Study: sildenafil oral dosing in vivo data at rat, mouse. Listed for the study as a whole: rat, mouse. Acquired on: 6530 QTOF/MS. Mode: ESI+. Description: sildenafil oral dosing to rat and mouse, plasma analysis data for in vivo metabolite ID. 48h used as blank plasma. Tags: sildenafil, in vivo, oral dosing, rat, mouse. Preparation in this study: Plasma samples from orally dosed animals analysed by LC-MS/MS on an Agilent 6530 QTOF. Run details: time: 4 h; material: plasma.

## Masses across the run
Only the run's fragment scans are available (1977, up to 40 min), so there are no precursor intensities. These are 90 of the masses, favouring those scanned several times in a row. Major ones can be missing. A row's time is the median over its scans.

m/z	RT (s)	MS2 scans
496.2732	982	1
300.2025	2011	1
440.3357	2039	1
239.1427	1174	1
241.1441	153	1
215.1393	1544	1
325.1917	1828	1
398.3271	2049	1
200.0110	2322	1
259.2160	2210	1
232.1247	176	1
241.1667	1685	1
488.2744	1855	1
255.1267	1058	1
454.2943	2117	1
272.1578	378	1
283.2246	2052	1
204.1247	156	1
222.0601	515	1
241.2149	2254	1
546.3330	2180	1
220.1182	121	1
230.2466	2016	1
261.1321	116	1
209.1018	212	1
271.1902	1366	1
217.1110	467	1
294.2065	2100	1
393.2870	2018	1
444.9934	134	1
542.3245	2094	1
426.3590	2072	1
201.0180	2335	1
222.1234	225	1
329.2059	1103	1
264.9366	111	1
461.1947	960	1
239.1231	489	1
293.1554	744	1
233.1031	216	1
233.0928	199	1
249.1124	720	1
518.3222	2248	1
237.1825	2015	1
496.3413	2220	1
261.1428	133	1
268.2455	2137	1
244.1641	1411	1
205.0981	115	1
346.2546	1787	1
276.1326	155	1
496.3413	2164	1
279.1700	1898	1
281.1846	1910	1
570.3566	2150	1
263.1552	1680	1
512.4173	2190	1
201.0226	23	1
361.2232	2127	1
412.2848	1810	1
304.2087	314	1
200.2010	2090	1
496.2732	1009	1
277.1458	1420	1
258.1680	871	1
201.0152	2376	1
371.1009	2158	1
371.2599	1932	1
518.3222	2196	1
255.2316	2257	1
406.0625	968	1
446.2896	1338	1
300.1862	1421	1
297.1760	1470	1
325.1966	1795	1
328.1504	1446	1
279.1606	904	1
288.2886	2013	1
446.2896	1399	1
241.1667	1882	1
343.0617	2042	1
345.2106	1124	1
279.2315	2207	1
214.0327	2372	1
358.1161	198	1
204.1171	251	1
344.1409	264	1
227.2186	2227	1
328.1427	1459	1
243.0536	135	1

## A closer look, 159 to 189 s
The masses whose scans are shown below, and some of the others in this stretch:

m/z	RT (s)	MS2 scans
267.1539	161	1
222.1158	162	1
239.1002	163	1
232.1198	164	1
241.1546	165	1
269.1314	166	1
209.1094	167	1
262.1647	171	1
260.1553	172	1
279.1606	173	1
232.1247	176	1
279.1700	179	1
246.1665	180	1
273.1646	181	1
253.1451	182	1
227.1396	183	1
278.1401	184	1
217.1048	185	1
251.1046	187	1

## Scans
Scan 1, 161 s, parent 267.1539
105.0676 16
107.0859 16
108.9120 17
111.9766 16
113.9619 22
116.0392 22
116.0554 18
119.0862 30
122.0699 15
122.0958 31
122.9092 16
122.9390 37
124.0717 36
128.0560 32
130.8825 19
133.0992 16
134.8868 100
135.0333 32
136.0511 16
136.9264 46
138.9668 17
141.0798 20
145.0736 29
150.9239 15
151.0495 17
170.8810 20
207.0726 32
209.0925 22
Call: Fragments with one fitting formula: 119.0862 C9H11+, 107.0859 C8H11+.

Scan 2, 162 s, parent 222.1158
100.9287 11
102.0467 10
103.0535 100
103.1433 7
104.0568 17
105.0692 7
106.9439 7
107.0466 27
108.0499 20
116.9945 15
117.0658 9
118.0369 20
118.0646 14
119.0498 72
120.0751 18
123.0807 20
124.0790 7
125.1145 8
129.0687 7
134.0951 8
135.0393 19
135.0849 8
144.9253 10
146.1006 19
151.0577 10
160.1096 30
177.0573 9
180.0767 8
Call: Formula candidates: C9H20NO3S+, score 0.16.

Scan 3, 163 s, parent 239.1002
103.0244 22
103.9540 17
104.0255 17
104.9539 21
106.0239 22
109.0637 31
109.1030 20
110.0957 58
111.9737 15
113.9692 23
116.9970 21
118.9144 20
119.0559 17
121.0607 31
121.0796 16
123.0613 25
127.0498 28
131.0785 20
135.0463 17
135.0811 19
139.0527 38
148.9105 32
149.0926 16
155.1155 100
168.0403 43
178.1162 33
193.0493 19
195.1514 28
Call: Fragments with one fitting formula: 127.0498 C5H7N2O2+.

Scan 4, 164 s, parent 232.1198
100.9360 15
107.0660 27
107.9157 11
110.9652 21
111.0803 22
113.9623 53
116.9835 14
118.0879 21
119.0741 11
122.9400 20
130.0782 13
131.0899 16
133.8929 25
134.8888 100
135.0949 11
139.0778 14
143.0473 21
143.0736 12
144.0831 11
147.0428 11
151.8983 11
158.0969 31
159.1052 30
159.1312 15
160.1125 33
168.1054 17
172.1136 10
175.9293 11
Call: Fragments with one fitting formula: 160.1125 C11H14N+, 158.0969 C11H12N+.

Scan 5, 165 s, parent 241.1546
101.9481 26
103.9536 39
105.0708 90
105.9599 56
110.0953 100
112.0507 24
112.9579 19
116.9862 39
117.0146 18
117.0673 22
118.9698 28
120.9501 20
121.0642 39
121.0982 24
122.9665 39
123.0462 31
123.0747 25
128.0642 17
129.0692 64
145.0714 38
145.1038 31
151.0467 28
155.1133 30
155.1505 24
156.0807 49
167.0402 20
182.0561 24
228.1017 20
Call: Tentative composition C12H21N2O3+. Some main peaks are unassigned, so the spectrum may be mixed.

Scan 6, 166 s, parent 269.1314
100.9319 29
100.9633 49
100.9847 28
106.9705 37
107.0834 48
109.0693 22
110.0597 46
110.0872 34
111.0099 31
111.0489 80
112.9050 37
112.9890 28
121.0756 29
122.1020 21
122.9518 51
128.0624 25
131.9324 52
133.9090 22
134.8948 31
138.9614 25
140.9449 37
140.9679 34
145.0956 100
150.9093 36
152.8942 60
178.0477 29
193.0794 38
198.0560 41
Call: Fragments with one fitting formula: 121.0756 C7H9N2+.

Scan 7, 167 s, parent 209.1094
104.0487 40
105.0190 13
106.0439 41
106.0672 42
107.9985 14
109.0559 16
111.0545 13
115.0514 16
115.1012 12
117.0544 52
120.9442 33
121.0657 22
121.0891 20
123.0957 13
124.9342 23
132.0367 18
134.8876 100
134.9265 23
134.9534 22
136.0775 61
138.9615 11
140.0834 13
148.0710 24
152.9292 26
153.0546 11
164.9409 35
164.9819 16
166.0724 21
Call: Unassigned.

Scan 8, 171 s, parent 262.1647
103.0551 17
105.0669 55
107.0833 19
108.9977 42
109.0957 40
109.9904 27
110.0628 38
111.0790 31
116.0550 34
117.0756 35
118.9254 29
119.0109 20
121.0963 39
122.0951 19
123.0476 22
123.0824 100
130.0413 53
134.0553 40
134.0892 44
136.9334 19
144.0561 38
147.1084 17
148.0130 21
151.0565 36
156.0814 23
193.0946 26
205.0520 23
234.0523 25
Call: Fragments with one fitting formula: 103.0551 C8H7+.

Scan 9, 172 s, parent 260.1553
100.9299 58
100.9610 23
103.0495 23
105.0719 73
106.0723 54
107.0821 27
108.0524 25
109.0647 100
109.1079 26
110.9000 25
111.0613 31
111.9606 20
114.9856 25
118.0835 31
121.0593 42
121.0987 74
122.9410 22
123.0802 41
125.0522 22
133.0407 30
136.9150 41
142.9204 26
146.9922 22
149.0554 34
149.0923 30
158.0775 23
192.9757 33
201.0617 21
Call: No confident match or formula.

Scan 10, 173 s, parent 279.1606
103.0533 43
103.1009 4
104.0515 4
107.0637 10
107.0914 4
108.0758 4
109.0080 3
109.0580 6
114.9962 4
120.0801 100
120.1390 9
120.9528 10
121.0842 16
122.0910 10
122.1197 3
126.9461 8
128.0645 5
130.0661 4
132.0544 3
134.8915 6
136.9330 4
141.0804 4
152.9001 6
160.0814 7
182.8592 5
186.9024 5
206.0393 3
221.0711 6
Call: Tentative composition C17H19N4+. Confidence 0.56.
Peaks: 120.0801 C8H10N+; 103.0533 C8H7+

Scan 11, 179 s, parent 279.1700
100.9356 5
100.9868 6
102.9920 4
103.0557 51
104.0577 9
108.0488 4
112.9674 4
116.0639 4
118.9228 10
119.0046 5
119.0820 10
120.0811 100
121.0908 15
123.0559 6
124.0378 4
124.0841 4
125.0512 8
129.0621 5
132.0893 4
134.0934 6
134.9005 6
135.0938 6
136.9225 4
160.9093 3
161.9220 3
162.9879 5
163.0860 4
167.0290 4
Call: Ion C15H23N2O3+, likely [M+H]+ of C15H22N2O3; structure open. Confidence 0.93. Class: Carboxylic acids and derivatives.
Peaks: 163.0860 C9H11N2O+; 123.0559 C6H7N2O+; 120.0811 C8H10N+; 119.0820 C4H11N2O2+

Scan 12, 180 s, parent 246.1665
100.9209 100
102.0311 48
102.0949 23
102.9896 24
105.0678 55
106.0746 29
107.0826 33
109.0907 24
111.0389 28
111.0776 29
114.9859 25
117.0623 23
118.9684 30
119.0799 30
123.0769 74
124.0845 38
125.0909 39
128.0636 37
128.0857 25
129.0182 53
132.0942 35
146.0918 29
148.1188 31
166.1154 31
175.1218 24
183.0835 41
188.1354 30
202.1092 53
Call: No confident match or formula.

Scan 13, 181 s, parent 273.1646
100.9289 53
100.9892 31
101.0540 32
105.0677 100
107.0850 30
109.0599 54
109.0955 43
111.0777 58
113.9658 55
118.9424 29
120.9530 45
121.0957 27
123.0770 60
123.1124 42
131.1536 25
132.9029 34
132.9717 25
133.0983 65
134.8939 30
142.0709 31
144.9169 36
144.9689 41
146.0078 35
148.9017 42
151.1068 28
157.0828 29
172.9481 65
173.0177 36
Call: Fragments with one fitting formula: 151.1068 C5H15N2O3+, 131.1536 C7H19N2+.

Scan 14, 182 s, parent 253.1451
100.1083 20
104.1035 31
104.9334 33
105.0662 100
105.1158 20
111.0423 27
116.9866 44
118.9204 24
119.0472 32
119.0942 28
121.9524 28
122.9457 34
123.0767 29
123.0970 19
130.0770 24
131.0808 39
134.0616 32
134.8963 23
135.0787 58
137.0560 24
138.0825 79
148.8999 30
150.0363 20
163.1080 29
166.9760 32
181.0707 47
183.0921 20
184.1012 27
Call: Unassigned.

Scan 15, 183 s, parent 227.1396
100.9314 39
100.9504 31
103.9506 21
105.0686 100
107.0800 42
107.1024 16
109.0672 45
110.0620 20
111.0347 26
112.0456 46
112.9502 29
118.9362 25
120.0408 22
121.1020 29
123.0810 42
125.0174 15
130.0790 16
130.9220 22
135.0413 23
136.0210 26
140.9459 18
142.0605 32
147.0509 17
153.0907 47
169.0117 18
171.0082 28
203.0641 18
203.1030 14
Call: Tentative composition C11H19N2O3+. Some main peaks are unassigned, so the spectrum may be mixed.

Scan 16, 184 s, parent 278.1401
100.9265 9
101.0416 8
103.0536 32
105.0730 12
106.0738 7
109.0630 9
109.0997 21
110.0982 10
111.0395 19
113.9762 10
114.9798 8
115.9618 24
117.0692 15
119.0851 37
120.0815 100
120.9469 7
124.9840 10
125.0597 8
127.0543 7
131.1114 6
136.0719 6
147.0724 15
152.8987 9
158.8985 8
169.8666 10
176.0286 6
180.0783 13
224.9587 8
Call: Tentative composition C15H20NO4+. Confidence 0.60.
Peaks: 180.0783 C10H12O3+•; 127.0543 C10H7+; 125.0597 C7H9O2+; 120.0815 C8H10N+; 119.0851 C9H11+; 117.0692 C9H9+; 103.0536 C8H7+

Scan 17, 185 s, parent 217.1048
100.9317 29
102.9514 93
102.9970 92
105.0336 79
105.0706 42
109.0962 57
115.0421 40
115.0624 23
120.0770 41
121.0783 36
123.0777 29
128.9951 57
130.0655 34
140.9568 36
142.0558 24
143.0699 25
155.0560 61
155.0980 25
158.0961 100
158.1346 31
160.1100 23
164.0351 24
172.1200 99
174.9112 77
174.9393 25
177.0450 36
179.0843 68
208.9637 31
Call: Fragments with one fitting formula: 105.0706 C8H9+.

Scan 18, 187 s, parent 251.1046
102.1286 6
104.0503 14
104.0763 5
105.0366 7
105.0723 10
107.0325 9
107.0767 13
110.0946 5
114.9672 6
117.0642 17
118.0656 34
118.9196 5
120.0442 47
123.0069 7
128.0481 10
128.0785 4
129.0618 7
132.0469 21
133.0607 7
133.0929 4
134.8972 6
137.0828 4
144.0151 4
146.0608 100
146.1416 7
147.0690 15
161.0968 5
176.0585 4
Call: Formula candidates: C9H19N2O4S+, score 0.11. Fragments with one fitting formula: 118.0656 C8H8N+, 104.0503 C7H6N+.

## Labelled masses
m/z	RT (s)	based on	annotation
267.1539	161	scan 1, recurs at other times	unassigned (perhaps background, or a peak's tail)
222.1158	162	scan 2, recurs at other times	unassigned (perhaps background, or a peak's tail)
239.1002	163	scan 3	unassigned
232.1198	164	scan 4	unassigned
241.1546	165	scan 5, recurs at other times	tentatively C12H21N2O3+ (the spectrum may be mixed) (perhaps background, or a peak's tail)
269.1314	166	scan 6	unassigned
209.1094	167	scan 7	unassigned
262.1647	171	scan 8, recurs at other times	unassigned (perhaps background, or a peak's tail)
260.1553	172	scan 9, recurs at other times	unassigned (perhaps background, or a peak's tail)
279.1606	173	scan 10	tentatively C17H19N4+
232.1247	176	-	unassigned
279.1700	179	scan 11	probably C15H22N2O3 [M+H]+
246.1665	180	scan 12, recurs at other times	unassigned (perhaps background, or a peak's tail)
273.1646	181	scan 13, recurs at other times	unassigned (perhaps background, or a peak's tail)
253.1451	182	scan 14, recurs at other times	unassigned (perhaps background, or a peak's tail)
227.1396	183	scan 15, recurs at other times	tentatively C11H19N2O3+ (the spectrum may be mixed) (perhaps background, or a peak's tail)
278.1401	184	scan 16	tentatively C15H20NO4+
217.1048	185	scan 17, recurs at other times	unassigned (perhaps background, or a peak's tail)
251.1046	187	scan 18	unassigned